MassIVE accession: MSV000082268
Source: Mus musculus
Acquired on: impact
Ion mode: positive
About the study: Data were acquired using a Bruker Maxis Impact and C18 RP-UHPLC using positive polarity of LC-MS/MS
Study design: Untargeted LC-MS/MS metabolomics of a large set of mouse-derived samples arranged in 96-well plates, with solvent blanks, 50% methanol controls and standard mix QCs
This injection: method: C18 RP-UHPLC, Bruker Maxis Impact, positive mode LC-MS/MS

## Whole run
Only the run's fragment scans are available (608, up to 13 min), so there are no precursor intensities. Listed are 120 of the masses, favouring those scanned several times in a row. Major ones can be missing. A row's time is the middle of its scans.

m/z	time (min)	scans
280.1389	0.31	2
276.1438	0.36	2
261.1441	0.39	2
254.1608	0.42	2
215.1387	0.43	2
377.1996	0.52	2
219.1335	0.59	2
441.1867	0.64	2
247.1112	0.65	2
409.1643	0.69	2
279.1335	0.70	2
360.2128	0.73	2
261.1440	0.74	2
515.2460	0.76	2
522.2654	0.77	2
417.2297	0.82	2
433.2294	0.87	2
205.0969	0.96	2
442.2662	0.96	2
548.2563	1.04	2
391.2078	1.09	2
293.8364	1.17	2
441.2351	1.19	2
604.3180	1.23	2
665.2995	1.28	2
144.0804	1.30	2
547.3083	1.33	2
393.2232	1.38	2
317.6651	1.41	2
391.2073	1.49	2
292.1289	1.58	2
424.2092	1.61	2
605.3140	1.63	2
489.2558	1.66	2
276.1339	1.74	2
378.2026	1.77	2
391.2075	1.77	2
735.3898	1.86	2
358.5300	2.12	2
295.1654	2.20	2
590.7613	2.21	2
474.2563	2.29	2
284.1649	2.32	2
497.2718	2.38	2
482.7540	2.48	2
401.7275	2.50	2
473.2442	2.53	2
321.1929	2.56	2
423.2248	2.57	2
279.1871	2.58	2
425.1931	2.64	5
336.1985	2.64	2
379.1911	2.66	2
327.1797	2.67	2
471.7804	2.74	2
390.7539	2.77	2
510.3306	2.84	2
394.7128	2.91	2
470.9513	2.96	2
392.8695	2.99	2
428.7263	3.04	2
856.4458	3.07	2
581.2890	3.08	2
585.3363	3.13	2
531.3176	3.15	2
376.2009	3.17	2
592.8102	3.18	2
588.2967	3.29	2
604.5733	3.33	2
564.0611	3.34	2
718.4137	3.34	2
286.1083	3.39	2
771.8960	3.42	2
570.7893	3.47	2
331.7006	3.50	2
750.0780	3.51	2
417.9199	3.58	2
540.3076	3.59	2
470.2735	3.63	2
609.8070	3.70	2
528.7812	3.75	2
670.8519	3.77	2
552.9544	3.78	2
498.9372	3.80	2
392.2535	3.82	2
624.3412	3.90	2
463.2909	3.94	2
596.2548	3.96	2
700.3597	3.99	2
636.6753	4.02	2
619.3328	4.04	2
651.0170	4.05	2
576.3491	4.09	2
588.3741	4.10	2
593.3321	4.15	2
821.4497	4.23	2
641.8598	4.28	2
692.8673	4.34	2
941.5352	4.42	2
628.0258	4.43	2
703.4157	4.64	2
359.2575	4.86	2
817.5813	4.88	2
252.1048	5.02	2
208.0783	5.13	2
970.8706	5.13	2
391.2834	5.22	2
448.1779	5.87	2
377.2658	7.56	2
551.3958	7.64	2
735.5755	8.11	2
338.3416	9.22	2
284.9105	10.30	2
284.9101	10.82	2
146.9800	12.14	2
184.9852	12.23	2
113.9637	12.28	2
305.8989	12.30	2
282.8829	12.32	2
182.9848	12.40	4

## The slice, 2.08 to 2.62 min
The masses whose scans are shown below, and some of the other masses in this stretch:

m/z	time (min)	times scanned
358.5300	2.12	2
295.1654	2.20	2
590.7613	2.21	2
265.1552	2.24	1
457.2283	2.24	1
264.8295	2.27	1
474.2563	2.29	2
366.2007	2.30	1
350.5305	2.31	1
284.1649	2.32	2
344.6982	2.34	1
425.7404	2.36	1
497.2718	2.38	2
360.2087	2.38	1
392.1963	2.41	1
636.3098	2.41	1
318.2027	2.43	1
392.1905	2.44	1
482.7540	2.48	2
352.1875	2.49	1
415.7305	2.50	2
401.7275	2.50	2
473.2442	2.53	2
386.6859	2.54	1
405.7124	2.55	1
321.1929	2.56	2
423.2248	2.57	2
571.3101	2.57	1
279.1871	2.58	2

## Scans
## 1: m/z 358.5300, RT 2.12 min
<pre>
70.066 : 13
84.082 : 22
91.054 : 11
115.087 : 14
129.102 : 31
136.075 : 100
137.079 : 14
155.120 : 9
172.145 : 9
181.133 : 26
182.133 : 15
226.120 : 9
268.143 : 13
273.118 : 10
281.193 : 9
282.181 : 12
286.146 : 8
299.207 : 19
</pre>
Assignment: Low-mass fragments fit 129.102 C6H13N2O+, 91.054 C7H7+. No confident formula. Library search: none.

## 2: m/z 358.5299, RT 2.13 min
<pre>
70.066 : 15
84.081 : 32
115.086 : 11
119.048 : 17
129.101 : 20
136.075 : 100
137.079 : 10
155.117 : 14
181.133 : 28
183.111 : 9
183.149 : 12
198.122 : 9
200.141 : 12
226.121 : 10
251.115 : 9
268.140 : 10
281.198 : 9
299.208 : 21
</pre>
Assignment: Low-mass fragments fit 115.086 C5H11N2O+, 84.081 C5H10N+. Often a marker: 84.081 (lysine or pipecolate immonium); isomers are possible. No confident formula. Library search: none.

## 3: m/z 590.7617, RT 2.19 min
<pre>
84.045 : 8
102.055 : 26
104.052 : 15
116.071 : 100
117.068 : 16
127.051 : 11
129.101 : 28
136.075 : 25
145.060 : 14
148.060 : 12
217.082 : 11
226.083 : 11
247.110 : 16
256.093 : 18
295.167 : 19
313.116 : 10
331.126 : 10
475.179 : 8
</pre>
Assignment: Low-mass fragments fit 145.060 C5H9N2O3+, 116.071 C5H10NO2+, 102.055 C4H8NO2+. No confident formula. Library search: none.

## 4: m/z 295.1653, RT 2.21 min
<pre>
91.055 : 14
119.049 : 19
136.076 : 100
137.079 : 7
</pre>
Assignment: C15H22N2O4, seen as [M+H]+. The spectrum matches H-Tyr-Leu-OH, CC(C)CC(NC(=O)C(N)Cc1ccc(O)cc1)C(=O)O (MSI level 2). Could also be H-Tyr-Ile-OH (CCC(C)C(NC(=O)C(N)Cc1ccc(O)cc1)C(=O)O). Compound class: Organic acids and derivatives > Carboxylic acids and derivatives.
Peak formulas, by exact mass: 136.076 C8H10NO+; 119.049 C8H7O+; 91.055 C7H7+

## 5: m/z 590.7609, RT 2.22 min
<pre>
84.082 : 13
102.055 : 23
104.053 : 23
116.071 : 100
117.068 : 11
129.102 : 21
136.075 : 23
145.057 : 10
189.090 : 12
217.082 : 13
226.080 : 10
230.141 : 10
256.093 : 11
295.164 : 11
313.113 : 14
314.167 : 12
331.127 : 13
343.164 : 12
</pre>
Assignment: Low-mass fragments fit 136.075 C8H10NO+, 129.102 C6H13N2O+, 116.071 C5H10NO2+, 102.055 C4H8NO2+. Often a marker: 136.075 (tyrosine immonium); isomers are possible. No confident formula. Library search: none.

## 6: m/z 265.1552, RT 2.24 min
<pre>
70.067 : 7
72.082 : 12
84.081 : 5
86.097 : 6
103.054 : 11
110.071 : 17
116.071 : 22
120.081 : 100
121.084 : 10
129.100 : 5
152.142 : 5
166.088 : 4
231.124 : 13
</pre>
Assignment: C14H21N2O3+; most likely C14H20N2O3 as [M+H]+. No structure assigned. (p = 0.86). Likely class: Carboxylic acids and derivatives.
Chance of each structure for C14H20N2O3 [M+H]+: Valylphenylalanine, CC(C)C(N)C(=O)NC(Cc1ccccc1)C(=O)O 5%; Phenylalanylvaline, CC(C)C(NC(=O)C(N)Cc1ccccc1)C(=O)O 5%; other 90%
Peak formulas, by exact mass: 120.081 C8H10N+; 103.054 C8H7+; 86.097 C5H12N+; 84.081 C5H10N+

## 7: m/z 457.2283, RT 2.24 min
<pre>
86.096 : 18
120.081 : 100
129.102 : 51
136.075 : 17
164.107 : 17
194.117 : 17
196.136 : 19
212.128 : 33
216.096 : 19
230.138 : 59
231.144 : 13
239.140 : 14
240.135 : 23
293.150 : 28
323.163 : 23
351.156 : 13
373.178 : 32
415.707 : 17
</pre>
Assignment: Ion formula C20H33N4O8+; adduct and structure open. Another ion of the same compound would help confirm this. (p = 0.93).
Peak formulas, by exact mass: 351.156 C17H23N2O6+; 323.163 C19H21N3O2+•; 293.150 C15H21N2O4+; 240.135 C11H18N3O3+; 230.138 C11H20NO4+; 216.096 C8H14N3O4+; 212.128 C11H18NO3+; 194.117 C11H16NO2+; 164.107 C10H14NO+; 136.075 C8H10NO+; 129.102 C6H13N2O+; 120.081 C8H10N+; 86.096 C5H12N+

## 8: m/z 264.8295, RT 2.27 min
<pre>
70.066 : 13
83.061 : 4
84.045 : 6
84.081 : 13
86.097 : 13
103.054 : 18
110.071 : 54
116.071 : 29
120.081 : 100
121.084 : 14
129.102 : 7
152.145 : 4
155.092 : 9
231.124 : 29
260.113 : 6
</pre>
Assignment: No confident formula. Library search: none.

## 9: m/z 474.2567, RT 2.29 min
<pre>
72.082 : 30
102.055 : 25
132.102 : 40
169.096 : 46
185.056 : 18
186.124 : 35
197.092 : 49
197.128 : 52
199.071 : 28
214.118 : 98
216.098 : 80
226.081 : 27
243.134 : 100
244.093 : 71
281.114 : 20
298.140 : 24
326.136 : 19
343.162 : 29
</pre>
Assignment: C20H36N5O8+; most likely C20H35N5O8 as [M+H]+. No structure assigned. (p = 0.98).
Chance of each structure for C20H35N5O8 [M+H]+: CC(C)CC(NC(=O)C(CCC(=O)O)NC(=O)C(CC(N)=O)NC(=O)C(N)C(C)C)C(=O)O (in silico) 11%; CCC(C)C(NC(=O)C(CCC(=O)O)NC(=O)C(CC(N)=O)NC(=O)C(N)C(C)C)C(=O)O (in silico) 4%; other 85%
Peak formulas, by exact mass: 281.114 C13H17N2O5+; 244.093 C9H14N3O5+; 243.134 C11H19N2O4+; 226.081 C9H12N3O4+; 216.098 C8H14N3O4+; 214.118 C9H16N3O3+; 199.071 C8H11N2O4+; 197.128 C10H17N2O2+; 197.092 C9H13N2O3+; 186.124 C8H16N3O2+; 185.056 C7H9N2O4+; 169.096 C8H13N2O2+; 132.102 C6H14NO2+; 102.055 C4H8NO2+

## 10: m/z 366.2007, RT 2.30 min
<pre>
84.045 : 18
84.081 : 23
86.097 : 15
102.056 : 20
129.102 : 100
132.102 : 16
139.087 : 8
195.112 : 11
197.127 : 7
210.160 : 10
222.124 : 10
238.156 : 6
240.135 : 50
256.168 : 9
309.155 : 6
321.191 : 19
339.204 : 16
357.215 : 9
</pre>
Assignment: Low-mass fragments fit 139.087 C7H11N2O+, 132.102 C6H14NO2+, 129.102 C6H13N2O+, 86.097 C5H12N+, 84.081 C5H10N+, 84.045 C4H6NO+. Often a marker: 86.097 (leucine or isoleucine immonium), 84.081 (lysine or pipecolate immonium), 84.045 (glutamate or glutamine fragment); isomers are possible. No confident formula. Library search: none.

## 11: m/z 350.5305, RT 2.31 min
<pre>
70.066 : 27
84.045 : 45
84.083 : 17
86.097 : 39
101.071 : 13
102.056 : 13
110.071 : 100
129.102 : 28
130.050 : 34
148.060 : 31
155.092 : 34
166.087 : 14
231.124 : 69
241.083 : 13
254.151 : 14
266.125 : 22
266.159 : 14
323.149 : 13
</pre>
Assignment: Low-mass fragments fit 130.050 C5H8NO3+, 129.102 C6H13N2O+, 102.056 C4H8NO2+, 101.071 C4H9N2O+, 86.097 C5H12N+. Often a marker: 86.097 (leucine or isoleucine immonium); isomers are possible. No confident formula. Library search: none.

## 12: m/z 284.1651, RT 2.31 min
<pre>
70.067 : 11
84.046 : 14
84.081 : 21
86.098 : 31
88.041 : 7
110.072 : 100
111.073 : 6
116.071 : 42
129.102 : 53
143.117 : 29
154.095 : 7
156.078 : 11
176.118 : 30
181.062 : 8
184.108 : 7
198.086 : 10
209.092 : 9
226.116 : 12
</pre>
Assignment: Low-mass fragments fit 84.081 C5H10N+. Often a marker: 84.081 (lysine or pipecolate immonium); isomers are possible. No confident formula. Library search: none.

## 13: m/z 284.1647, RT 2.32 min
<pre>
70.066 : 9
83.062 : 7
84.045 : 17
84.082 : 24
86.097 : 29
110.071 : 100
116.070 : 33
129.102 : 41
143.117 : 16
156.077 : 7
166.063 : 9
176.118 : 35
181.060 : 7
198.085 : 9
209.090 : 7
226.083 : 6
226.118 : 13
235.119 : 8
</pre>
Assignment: Low-mass fragments fit 86.097 C5H12N+, 70.066 C4H8N+. Often a marker: 86.097 (leucine or isoleucine immonium); isomers are possible. No confident formula. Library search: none.

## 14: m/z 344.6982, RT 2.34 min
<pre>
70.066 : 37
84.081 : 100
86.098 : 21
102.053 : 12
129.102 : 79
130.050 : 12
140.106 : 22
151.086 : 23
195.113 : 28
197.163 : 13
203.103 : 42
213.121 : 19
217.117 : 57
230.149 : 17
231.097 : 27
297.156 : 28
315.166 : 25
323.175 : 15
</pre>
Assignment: Low-mass fragments fit 130.050 C5H8NO3+, 129.102 C6H13N2O+, 84.081 C5H10N+. Often a marker: 84.081 (lysine or pipecolate immonium); isomers are possible. No confident formula. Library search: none.

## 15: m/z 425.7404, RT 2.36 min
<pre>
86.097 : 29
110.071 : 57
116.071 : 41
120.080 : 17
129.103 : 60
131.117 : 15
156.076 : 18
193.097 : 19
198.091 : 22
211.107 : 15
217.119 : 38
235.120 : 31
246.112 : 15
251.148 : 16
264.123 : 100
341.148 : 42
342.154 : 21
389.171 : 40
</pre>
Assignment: Low-mass fragments fit 156.076 C6H10N3O2+, 129.103 C6H13N2O+, 116.071 C5H10NO2+. No confident formula. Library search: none.

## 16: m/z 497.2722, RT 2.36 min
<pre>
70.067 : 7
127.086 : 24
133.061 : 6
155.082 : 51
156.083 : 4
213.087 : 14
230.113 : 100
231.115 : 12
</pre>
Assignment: [M+H]+ of C22H36N6O7; a weak lead is CCC(C)C(NC(=O)C1CCCN1C(=O)CN)C(=O)N1CCCC1C(=O)NC(CC(N)=O)C(=O)O or something close to it. (p = 0.52). Likely class: Polypeptides.
Peak formulas, by exact mass: 230.113 C9H16N3O4+; 155.082 C7H11N2O2+; 133.061 C4H9N2O3+; 127.086 C6H11N2O+

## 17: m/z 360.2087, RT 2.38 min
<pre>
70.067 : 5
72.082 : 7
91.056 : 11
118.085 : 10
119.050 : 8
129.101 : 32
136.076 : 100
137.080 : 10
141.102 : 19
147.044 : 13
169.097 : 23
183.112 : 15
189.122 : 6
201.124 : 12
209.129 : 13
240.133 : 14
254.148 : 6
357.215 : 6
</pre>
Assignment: Low-mass fragments fit 141.102 C7H13N2O+, 136.076 C8H10NO+, 118.085 C5H12NO2+. Often a marker: 136.076 (tyrosine immonium); isomers are possible. No confident formula. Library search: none.

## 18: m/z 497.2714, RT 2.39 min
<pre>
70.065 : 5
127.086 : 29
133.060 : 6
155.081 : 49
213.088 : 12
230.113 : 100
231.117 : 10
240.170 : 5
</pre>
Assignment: [M+H]+ of C22H36N6O7; a weak lead is CCC(C)C(NC(=O)C1CCCN1C(=O)CN)C(=O)N1CCCC1C(=O)NC(CC(N)=O)C(=O)O or something close to it. (p = 0.52). Likely class: Polypeptides.
Peak formulas, by exact mass: 240.170 C12H22N3O2+; 230.113 C9H16N3O4+; 155.081 C7H11N2O2+; 133.060 C4H9N2O3+; 127.086 C6H11N2O+; 70.065 C4H8N+

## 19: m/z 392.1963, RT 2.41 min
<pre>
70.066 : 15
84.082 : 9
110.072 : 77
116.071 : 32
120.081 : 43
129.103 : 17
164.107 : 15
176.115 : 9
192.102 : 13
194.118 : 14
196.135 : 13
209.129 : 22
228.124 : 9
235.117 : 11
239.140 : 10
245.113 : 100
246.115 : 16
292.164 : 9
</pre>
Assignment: Low-mass fragments fit 164.107 C10H14NO+, 129.103 C6H13N2O+, 120.081 C8H10N+, 116.071 C5H10NO2+. Often a marker: 120.081 (phenylalanine immonium); isomers are possible. No confident formula. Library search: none.

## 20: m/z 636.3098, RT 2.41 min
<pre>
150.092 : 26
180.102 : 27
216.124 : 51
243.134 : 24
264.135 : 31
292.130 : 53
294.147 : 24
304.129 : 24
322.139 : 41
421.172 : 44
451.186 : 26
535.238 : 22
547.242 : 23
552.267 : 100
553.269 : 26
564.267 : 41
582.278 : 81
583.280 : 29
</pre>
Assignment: Mass differences fit 3 H2O to 582.278. Low-mass fragments fit 150.092 C9H12NO+. No confident formula. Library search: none.

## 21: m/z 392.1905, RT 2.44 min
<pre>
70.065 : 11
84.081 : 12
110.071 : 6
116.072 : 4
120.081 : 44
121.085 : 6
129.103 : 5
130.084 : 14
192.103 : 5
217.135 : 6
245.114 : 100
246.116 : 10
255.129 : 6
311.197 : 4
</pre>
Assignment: Low-mass fragments fit 129.103 C6H13N2O+, 120.081 C8H10N+, 110.071 C5H8N3+, 84.081 C5H10N+, 70.065 C4H8N+. Often a marker: 120.081 (phenylalanine immonium); isomers are possible. No confident formula. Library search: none.

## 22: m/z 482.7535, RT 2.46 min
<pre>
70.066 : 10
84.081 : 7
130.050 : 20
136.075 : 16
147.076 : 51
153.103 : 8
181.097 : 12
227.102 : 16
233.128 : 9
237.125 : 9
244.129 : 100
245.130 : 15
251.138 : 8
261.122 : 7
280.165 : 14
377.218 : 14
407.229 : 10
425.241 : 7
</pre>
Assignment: Low-mass fragments fit 147.076 C5H11N2O3+, 130.050 C5H8NO3+, 84.081 C5H10N+. No confident formula. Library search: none.

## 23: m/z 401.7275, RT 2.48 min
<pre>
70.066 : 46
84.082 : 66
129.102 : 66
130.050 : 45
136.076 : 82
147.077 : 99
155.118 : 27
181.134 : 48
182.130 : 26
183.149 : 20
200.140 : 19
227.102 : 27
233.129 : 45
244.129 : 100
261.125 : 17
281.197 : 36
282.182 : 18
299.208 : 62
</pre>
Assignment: Low-mass fragments fit 155.118 C8H15N2O+, 136.076 C8H10NO+, 130.050 C5H8NO3+, 129.102 C6H13N2O+. Often a marker: 136.076 (tyrosine immonium); isomers are possible. No confident formula. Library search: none.

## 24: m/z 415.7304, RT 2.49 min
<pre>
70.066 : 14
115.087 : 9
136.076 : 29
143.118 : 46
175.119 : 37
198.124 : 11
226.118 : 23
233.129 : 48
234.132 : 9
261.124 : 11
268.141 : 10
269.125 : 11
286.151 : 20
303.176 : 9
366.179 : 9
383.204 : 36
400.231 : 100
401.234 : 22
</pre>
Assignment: Low-mass fragments fit 143.118 C7H15N2O+, 136.076 C8H10NO+, 115.087 C5H11N2O+. Often a marker: 136.076 (tyrosine immonium); isomers are possible. No confident formula. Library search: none.

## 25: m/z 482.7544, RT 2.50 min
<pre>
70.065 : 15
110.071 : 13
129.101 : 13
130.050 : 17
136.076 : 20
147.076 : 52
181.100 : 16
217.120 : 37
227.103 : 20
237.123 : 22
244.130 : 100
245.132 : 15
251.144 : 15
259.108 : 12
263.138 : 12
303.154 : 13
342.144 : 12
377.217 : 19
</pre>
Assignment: Low-mass fragments fit 136.076 C8H10NO+, 130.050 C5H8NO3+, 70.065 C4H8N+. Often a marker: 136.076 (tyrosine immonium), 70.065 (proline immonium); isomers are possible. No confident formula. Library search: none.

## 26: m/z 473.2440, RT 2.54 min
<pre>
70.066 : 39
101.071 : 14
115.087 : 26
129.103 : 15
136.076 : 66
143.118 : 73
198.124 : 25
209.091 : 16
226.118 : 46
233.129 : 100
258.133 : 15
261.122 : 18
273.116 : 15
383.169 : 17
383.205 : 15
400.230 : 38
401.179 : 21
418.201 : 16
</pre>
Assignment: Low-mass fragments fit 136.076 C8H10NO+, 129.103 C6H13N2O+, 115.087 C5H11N2O+, 101.071 C4H9N2O+. Often a marker: 136.076 (tyrosine immonium); isomers are possible. No confident formula. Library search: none.

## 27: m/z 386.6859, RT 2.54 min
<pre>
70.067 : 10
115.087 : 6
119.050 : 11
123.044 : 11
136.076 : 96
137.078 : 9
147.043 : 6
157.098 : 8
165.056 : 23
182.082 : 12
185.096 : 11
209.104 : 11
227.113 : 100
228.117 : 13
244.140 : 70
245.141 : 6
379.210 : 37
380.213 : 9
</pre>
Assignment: Low-mass fragments fit 136.076 C8H10NO+, 123.044 C7H7O2+, 115.087 C5H11N2O+. Often a marker: 136.076 (tyrosine immonium); isomers are possible. No confident formula. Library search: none.

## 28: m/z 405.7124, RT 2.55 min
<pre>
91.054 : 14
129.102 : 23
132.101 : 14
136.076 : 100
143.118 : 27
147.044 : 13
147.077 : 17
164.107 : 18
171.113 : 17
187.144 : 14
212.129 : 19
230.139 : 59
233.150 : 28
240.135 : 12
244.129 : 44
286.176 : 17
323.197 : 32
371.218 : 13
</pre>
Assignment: Low-mass fragments fit 164.107 C10H14NO+, 143.118 C7H15N2O+, 136.076 C8H10NO+, 129.102 C6H13N2O+, 91.054 C7H7+. Often a marker: 136.076 (tyrosine immonium); isomers are possible. No confident formula. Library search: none.

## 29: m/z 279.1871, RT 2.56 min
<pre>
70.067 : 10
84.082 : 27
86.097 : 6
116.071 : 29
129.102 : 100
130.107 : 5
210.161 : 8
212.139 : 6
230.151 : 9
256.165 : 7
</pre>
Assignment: Low-mass fragments fit 86.097 C5H12N+. No confident formula. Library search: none.

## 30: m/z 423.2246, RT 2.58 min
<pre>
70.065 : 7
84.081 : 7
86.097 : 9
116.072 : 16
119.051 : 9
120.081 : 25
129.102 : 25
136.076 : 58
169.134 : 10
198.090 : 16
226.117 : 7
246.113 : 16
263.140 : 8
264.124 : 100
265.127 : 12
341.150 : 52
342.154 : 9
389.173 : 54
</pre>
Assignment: C20H31N4O6+; most likely C20H30N4O6 as [M+H]+. No structure assigned. A better scan would help confirm this. (p = 0.77).
Peak formulas, by exact mass: 341.150 C19H21N2O4+; 264.124 C17H16N2O+•; 263.140 C14H19N2O3+; 246.113 C14H16NO3+; 226.117 C10H16N3O3+; 198.090 C11H10N4+•; 136.076 C8H10NO+; 129.102 C6H13N2O+; 120.081 C8H10N+; 86.097 C5H12N+; 84.081 C5H10N+; 70.065 C4H8N+

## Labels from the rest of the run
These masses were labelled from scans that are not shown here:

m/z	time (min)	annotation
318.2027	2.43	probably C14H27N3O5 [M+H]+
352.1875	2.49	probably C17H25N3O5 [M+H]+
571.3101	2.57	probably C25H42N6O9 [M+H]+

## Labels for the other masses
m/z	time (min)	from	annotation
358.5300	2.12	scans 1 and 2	unknown
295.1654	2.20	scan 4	putatively H-Tyr-Leu-OH or an isomer, C15H22N2O4 [M+H]+
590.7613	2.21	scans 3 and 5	unknown
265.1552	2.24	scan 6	probably C14H20N2O3 [M+H]+
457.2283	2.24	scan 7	probably C20H33N4O8+
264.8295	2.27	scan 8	unknown
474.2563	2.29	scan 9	probably C20H35N5O8 [M+H]+
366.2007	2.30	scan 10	unknown
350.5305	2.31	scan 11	unknown
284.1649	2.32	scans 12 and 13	unknown
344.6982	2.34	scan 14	unknown
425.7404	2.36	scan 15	unknown
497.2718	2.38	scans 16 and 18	tentatively CCC(C)C(NC(=O)C1CCCN1C(=O)CN)C(=O)N1CCCC1C(=O)NC(CC(N)=O)C(=O)O or an isomer, C22H36N6O7 [M+H]+
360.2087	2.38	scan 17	unknown
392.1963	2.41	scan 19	unknown
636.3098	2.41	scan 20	unknown
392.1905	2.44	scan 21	unknown
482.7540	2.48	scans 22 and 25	unknown
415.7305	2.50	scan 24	unknown
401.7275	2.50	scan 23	unknown
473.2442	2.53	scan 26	unknown
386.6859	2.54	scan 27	unknown
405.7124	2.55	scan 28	unknown
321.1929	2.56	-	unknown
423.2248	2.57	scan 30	probably C20H30N4O6 [M+H]+
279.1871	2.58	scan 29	unknown